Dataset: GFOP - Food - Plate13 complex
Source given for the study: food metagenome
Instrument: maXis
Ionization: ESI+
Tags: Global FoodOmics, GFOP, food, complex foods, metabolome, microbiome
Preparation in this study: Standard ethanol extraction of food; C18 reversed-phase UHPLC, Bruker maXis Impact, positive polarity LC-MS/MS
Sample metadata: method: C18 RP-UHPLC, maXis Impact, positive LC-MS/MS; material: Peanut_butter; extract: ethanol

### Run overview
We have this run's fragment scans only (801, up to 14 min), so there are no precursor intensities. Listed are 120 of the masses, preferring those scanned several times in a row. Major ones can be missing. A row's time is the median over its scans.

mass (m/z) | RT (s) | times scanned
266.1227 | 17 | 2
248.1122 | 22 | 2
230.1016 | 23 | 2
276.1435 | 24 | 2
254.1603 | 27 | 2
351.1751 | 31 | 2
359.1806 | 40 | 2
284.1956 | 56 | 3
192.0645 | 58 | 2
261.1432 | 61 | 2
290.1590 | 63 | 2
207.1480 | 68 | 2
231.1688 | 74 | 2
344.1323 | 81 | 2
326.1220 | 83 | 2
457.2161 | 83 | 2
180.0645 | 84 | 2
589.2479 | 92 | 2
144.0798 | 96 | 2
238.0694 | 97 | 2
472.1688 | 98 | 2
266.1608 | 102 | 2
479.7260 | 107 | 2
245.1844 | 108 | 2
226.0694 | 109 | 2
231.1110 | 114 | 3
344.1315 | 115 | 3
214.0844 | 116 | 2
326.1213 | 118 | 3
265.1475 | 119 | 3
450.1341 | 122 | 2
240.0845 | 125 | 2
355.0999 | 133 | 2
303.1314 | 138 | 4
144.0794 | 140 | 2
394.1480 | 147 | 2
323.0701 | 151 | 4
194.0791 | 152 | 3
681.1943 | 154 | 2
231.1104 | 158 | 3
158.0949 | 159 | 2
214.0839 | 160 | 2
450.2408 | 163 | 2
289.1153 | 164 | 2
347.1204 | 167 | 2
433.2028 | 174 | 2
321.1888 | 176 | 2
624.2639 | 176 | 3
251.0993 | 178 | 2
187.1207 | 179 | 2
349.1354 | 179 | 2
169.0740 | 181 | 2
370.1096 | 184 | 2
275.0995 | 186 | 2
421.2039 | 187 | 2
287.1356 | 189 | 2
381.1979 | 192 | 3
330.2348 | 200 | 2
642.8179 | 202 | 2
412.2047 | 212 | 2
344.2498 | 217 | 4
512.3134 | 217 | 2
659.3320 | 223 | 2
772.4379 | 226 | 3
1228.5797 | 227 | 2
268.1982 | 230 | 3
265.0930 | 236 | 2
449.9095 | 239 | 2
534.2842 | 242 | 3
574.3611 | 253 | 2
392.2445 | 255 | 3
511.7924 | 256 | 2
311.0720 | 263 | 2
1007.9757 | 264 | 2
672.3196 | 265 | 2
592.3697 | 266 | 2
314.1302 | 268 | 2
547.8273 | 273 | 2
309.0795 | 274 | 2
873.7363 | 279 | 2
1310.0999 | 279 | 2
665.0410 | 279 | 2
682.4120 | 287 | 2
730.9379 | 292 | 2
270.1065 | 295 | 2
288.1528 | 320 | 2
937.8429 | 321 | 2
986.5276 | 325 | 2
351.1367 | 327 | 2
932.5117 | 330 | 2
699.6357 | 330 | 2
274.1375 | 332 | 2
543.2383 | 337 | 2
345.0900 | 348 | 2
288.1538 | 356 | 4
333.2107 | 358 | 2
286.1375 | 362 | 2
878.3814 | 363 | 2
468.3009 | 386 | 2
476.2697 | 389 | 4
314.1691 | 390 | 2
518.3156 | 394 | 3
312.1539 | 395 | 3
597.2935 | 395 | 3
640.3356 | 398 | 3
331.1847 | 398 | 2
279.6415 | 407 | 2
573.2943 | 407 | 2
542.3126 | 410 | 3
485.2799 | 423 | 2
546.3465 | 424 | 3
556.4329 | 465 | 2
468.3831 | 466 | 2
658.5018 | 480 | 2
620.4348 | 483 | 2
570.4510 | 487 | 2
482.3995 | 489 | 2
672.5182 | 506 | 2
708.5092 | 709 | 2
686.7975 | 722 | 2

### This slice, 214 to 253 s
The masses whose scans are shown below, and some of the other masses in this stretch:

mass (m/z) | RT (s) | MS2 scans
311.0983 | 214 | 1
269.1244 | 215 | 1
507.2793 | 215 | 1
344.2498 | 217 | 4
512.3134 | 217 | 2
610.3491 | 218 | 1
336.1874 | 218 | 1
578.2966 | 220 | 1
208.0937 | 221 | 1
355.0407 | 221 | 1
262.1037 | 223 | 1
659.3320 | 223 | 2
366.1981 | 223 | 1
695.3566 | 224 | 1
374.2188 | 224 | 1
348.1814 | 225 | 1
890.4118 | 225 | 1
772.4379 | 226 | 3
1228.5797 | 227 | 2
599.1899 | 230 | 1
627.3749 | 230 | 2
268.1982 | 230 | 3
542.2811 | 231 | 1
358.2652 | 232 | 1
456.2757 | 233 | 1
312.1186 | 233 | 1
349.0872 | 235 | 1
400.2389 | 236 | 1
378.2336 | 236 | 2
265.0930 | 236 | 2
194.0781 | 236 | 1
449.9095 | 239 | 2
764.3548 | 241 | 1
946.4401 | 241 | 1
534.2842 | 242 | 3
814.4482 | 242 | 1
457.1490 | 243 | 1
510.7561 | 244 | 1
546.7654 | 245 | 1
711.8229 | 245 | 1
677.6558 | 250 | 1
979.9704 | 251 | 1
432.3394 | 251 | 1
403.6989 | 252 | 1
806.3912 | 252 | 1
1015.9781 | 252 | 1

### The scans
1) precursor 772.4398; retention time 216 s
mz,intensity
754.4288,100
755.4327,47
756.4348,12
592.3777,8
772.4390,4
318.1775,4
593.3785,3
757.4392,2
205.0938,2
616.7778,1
Ion C39H66NO14+, likely [M+H]+ of C39H65NO14; structure open. (p = 0.77).
Fragment ions: 592.3777: C33H54NO8+; 754.4288: C39H64NO13+; 772.4390: precursor

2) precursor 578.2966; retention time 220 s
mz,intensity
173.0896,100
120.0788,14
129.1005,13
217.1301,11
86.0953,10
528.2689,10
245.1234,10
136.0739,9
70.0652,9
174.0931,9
Small ions: 86.0953 C5H12N+, 70.0652 C4H8N+. No confident formula. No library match.

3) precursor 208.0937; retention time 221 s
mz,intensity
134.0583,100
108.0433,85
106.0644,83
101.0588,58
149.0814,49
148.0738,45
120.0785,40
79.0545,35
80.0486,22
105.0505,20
Ion C11H14NO3+, likely [M+H]+ of C11H13NO3; structure open. (p = 0.73).
Fragment ions: 79.0545: C6H7+; 80.0486: C5H6N+; 101.0588: C5H9O2+; 106.0644: C7H8N+; 108.0433: C6H6NO+; 120.0785: C8H10N+; 134.0583: C8H8NO+; 148.0738: C9H10NO+

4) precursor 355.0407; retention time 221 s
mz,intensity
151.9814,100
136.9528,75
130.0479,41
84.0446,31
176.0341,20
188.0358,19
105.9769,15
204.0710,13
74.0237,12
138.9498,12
Small ions: 84.0446 C4H6NO+, 74.0237 C2H4NO2+. Possible markers: 84.0446 (glutamate or glutamine fragment). Candidate ion formulas, none certain: C14H15N2O5S2+, score 0.24; C10H15N2O10S+, score 0.12. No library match.

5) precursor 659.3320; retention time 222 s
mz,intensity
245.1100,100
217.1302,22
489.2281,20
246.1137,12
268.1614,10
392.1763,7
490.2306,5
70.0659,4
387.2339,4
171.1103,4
[M+H]+ of C32H46N6O9; probably CC(NC(=O)C(N)C(C)C)C(=O)N1CCCC1C(=O)NC(Cc1ccccc1)C(=O)N1CCCC1C(=O)NC(CCC(=O)O)C(=O)O or a near isomer. (p = 0.80) Class: Carboxylic acids and derivatives.

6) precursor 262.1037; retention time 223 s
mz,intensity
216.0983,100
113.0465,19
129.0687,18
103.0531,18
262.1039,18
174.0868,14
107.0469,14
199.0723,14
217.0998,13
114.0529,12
Ion C14H16NO4+, likely [M+H]+ of C14H15NO4; structure open. (p = 0.98). Class: Carboxylic acids and derivatives.
Fragment ions: 103.0531: C8H7+; 107.0469: C7H7O+; 114.0529: C5H8NO2+; 129.0687: C10H9+; 199.0723: C13H11O2+; 262.1039: precursor

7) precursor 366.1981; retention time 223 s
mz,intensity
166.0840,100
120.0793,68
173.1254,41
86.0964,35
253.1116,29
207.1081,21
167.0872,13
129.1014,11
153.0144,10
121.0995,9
Tentatively Ser-Phe-Leu, CC(C)CC(NC(=O)C(Cc1ccccc1)NC(=O)C(N)CO)C(=O)O or a related isomer (C18H27N3O5, [M+H]+). (p = 0.52). Class: Polypeptides.
Fragment ions: 86.0964: C5H12N+; 120.0793: C8H10N+; 121.0995: C9H13+; 129.1014: C6H13N2O+; 166.0840: C9H12NO2+

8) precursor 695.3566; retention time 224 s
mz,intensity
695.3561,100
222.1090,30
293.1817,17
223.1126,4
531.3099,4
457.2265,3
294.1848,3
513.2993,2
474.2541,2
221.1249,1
Candidate ion formulas, none certain: C31H55N2O15+, score 0.20. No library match.

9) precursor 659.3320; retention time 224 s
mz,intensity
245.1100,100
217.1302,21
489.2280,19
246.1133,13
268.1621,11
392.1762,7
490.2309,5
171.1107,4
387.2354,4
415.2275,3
[M+H]+ of C32H46N6O9; probably CC(NC(=O)C(N)C(C)C)C(=O)N1CCCC1C(=O)NC(Cc1ccccc1)C(=O)N1CCCC1C(=O)NC(CCC(=O)O)C(=O)O or a near isomer. (p = 0.80) Class: Carboxylic acids and derivatives.

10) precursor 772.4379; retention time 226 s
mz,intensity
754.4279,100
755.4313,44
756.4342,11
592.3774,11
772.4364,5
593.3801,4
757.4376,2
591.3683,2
Ion C39H66NO14+, likely [M+H]+ of C39H65NO14; structure open. (p = 0.77).
Fragment ions: 592.3774: C33H54NO8+; 754.4279: C39H64NO13+; 772.4364: precursor

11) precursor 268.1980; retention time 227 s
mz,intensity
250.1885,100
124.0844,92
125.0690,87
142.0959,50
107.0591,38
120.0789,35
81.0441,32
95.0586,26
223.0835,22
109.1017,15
[M+H]+ of C14H25N3O2; best candidate, uncertain: CCCCCCCC(=O)NC(CO)Cc1cnc[nH]1. (p = 0.61).
Chance of each structure for C14H25N3O2 [M+H]+: 0.61 CCCCCCCC(=O)NC(CO)Cc1cnc[nH]1; 0.39 other
Fragment ions: 81.0441: C4H5N2+; 95.0586: C5H7N2+; 107.0591: C6H7N2+; 109.1017: C8H13+; 120.0789: C8H10N+; 124.0844: C6H10N3+; 125.0690: C6H9N2O+; 142.0959: C6H12N3O+; 250.1885: C14H24N3O+

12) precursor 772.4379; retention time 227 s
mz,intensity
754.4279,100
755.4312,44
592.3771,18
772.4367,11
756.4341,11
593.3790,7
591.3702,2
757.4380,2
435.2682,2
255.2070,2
Ion C39H66NO14+, likely [M+H]+ of C39H65NO14; structure open. (p = 0.77).
Fragment ions: 592.3771: C33H54NO8+; 754.4279: C39H64NO13+; 772.4367: precursor

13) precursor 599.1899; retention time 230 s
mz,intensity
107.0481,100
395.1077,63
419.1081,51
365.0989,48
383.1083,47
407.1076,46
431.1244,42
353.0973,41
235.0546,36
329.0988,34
No confident formula. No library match.

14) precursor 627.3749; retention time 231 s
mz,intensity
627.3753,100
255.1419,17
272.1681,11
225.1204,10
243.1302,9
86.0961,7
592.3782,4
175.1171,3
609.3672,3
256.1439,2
Ion C28H51N8O8+, likely [M+H]+ of C28H50N8O8; structure open. (p = 0.79).
Fragment ions: 86.0961: C5H12N+; 175.1171: C6H15N4O2+; 609.3672: C28H49N8O7+; 627.3753: precursor

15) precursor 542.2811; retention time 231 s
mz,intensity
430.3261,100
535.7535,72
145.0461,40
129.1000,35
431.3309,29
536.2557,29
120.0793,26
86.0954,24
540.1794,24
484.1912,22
Small ions: 86.0954 C5H12N+. Possible markers: 86.0954 (leucine or isoleucine immonium). No confident formula. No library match.

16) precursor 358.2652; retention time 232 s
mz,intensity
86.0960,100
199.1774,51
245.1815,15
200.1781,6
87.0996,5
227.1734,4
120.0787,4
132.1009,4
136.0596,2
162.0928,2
Ion C18H36N3O4+, likely [M+H]+ of C18H35N3O4; structure open. (p = 0.97).
Chance of each structure for C18H35N3O4 [M+H]+: 0.15 Leu-leu-leu, CC(C)CC(N)C(=O)NC(CC(C)C)C(=O)NC(CC(C)C)C(=O)O; 0.04 Ile-Ile-Ile, CCC(C)C(N)C(=O)NC(C(=O)NC(C(=O)O)C(C)CC)C(C)CC; 0.81 other
Fragment ions: 86.0960: C5H12N+; 199.1774: C11H23N2O+; 227.1734: C12H23N2O2+

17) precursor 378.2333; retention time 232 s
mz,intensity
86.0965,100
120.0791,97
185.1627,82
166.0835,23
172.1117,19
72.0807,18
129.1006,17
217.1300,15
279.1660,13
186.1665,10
Ion C20H32N3O4+, likely [M+H]+ of C20H31N3O4; structure open. (p = 0.95).
Chance of each structure for C20H31N3O4 [M+H]+: 0.19 Val-Leu-Phe, CC(C)CC(NC(=O)C(N)C(C)C)C(=O)NC(Cc1ccccc1)C(=O)O; 0.08 Val-Ile-Phe, CCC(C)C(NC(=O)C(N)C(C)C)C(=O)NC(Cc1ccccc1)C(=O)O; 0.73 other
Fragment ions: 72.0807: C4H10N+; 86.0965: C5H12N+; 120.0791: C8H10N+; 129.1006: C6H13N2O+; 166.0835: C9H12NO2+; 172.1117: C12H14N+; 185.1627: C10H21N2O+; 279.1660: C15H23N2O3+

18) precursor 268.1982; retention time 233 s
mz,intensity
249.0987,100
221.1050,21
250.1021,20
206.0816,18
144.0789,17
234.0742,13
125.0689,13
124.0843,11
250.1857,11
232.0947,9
Ion formula C14H26N3O2+; adduct and structure open. This scan alone may not settle the call. Some main peaks are unassigned, so the spectrum may be mixed.

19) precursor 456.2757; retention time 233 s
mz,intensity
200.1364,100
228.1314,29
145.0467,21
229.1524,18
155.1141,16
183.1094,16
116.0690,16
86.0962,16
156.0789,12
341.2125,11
Ion C21H38N5O6+, likely [M+H]+ of C21H37N5O6; structure open. (p = 0.93).
Chance of each structure for C21H37N5O6 [M+H]+: 0.05 CC(C)CC(NC(=O)C(N)CC(N)=O)C(=O)NC(CC(C)C)C(=O)N1CCCC1C(=O)O (in silico); 0.04 CCC(C)C(NC(=O)C(N)CC(N)=O)C(=O)NC(CC(C)C)C(=O)N1CCCC1C(=O)O (in silico); 0.03 CCC(C)C(NC(=O)C(CC(C)C)NC(=O)C(N)CC(N)=O)C(=O)N1CCCC1C(=O)O (in silico); 0.88 other
Fragment ions: 86.0962: C5H12N+; 116.0690: C5H10NO2+; 156.0789: C11H10N+; 183.1094: C4H15N4O4+; 200.1364: C9H18N3O2+; 229.1524: C11H21N2O3+

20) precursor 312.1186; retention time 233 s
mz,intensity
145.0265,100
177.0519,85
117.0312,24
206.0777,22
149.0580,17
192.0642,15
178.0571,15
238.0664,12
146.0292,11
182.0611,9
Ion formula C18H18NO4+; adduct and structure open. (p = 1.00).
Fragment ions: 117.0312: C8H5O+; 145.0265: C9H5O2+; 149.0580: C9H9O2+; 177.0519: C10H9O3+; 182.0611: C12H8NO+; 192.0642: C10H10NO3+; 206.0777: C11H12NO3+

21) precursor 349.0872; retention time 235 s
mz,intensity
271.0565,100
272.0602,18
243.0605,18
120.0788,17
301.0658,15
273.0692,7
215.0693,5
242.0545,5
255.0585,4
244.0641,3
No confident formula. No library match.

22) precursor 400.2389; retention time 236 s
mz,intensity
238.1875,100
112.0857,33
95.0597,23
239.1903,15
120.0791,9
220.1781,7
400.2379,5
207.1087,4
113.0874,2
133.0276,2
Ion C19H34N3O6+, likely [M+H]+ of C19H33N3O6; structure open. (p = 0.93).
Chance of each structure for C19H33N3O6 [M+H]+: 0.18 CCCCCCCC(=O)NCCc1cncn1C1OC(CO)C(O)C(O)C1O (in silico); 0.82 other
Fragment ions: 95.0597: C5H7N2+; 112.0857: C5H10N3+; 120.0791: C8H10N+; 220.1781: C13H22N3+; 238.1875: C13H24N3O+; 400.2379: precursor

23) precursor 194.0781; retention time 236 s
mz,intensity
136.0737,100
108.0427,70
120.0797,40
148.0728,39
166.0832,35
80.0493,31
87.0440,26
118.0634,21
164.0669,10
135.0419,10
Ion formula C10H12NO3+; adduct and structure open. (p = 0.99).
Fragment ions: 80.0493: C5H6N+; 87.0440: C4H7O2+; 108.0427: C6H6NO+; 118.0634: C8H8N+; 120.0797: C8H10N+; 135.0419: C8H7O2+; 136.0737: C8H10NO+

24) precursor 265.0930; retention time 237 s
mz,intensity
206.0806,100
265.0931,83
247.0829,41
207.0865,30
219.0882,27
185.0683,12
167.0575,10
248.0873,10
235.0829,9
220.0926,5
[M+H]+ of C16H12N2O2, probably Perlolyrine, OCc1ccc(-c2nccc3c2[nH]c2ccccc23)o1. (p = 0.74).
Chance of each structure for C16H12N2O2 [M+H]+: 0.74 Perlolyrine, OCc1ccc(-c2nccc3c2[nH]c2ccccc23)o1; 0.26 other
Fragment ions: 185.0683: C11H9N2O+; 219.0882: C15H11N2+; 235.0829: C15H11N2O+; 247.0829: C16H11N2O+; 265.0931: precursor

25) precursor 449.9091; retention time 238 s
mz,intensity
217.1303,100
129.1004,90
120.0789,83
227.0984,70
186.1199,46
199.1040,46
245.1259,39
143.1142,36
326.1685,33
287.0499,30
No confident formula. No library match.

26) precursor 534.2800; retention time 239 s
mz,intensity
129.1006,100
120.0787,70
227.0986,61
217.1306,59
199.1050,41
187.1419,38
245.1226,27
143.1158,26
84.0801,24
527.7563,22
Small ions: 84.0801 C5H10N+. Possible markers: 84.0801 (lysine or pipecolate immonium). No confident formula. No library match.

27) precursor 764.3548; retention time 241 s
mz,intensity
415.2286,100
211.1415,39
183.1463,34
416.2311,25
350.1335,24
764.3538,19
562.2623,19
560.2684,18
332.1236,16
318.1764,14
Best ion formula, uncertain: C35H54N7O10S+. (p = 0.69).
Chance of each structure for C35H53N7O10S [M+H]+: 0.11 CC(C)CC(NC(=O)C1CCCN1C(=O)C(CCS(C)=O)NC(=O)C(NC(=O)C(N)C(C)O)C(C)O)C(=O)NC(Cc1c[nH]c2ccccc12)C(=O)O (in silico); 0.04 CCC(C)C(NC(=O)C1CCCN1C(=O)C(CCS(C)=O)NC(=O)C(NC(=O)C(N)C(C)O)C(C)O)C(=O)NC(Cc1c[nH]c2ccccc12)C(=O)O (in silico); 0.85 other

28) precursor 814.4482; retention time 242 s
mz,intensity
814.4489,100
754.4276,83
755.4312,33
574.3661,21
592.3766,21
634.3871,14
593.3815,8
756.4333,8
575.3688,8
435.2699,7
Mass differences fit C2H4O2 to 754.4276, C6H12O6 to 634.3871. No confident formula. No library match.

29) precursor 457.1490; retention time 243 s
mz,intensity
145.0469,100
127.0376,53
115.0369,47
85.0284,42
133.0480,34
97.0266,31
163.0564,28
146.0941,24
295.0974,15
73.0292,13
Mass differences fit C6H10O5 to 295.0974, C12H20O10 to 133.0480. Small ions: 85.0284 C4H5O2+, 73.0292 C3H5O2+. No confident formula. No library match.

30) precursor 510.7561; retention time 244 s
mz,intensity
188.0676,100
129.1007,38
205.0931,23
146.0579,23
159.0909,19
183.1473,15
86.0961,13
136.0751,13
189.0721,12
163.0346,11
Small ions: 86.0961 C5H12N+. No confident formula. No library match.

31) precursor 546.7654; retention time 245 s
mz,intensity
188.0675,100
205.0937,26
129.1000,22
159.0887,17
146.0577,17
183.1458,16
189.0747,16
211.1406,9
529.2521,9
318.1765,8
No confident formula. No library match.

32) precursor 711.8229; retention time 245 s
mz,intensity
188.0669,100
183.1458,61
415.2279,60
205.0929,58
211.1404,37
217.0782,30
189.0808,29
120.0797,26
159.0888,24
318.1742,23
No confident formula. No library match.

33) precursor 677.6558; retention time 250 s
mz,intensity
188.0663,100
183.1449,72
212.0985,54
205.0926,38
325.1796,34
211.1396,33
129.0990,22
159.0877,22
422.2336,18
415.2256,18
No confident formula. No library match.

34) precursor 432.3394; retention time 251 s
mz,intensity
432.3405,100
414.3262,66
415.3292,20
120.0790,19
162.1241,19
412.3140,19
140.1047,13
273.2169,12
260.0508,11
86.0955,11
Mass differences fit H2O to 414.3262. Small ions: 86.0955 C5H12N+. Possible markers: 86.0955 (leucine or isoleucine immonium). No confident formula. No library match.

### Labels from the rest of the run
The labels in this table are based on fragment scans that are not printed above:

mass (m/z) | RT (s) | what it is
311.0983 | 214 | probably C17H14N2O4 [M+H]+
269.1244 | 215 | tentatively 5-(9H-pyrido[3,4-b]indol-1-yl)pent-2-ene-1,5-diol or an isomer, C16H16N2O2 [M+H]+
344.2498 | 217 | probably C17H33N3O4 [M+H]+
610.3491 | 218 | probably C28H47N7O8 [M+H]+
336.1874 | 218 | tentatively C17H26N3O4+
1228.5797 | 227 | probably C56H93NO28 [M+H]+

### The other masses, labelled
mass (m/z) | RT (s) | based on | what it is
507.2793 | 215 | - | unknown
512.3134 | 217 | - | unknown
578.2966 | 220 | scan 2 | unknown
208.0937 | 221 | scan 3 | probably C11H13NO3 [M+H]+
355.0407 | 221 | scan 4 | unknown
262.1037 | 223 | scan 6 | probably C14H15NO4 [M+H]+
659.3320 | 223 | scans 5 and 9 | likely CC(NC(=O)C(N)C(C)C)C(=O)N1CCCC1C(=O)NC(Cc1ccccc1)C(=O)N1CCCC1C(=O)NC(CCC(=O)O)C(=O)O or an isomer, C32H46N6O9 [M+H]+
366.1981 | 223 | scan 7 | tentatively Ser-Phe-Leu or an isomer, C18H27N3O5 [M+H]+
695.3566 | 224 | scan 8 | unknown
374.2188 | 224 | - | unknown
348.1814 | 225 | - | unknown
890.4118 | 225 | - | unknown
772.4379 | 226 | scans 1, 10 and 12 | probably C39H65NO14 [M+H]+
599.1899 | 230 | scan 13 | unknown
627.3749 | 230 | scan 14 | probably C28H50N8O8 [M+H]+
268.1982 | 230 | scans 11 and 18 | tentatively CCCCCCCC(=O)NC(CO)Cc1cnc[nH]1, C14H25N3O2 [M+H]+
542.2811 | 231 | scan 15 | unknown
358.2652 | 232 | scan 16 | probably C18H35N3O4 [M+H]+
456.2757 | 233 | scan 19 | probably C21H37N5O6 [M+H]+
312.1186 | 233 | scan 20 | C18H18NO4+
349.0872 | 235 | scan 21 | unknown
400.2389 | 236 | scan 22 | probably C19H33N3O6 [M+H]+
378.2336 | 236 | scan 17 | probably C20H31N3O4 [M+H]+
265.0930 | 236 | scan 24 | likely Perlolyrine, C16H12N2O2 [M+H]+
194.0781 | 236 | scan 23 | C10H12NO3+
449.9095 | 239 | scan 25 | unknown
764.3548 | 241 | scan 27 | tentatively C35H54N7O10S+
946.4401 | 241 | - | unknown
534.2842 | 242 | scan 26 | unknown
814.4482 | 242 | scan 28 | unknown
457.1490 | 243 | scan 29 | unknown
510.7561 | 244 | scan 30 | unknown
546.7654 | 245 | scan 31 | unknown
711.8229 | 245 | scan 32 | unknown
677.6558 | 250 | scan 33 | unknown
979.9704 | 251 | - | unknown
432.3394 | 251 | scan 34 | unknown
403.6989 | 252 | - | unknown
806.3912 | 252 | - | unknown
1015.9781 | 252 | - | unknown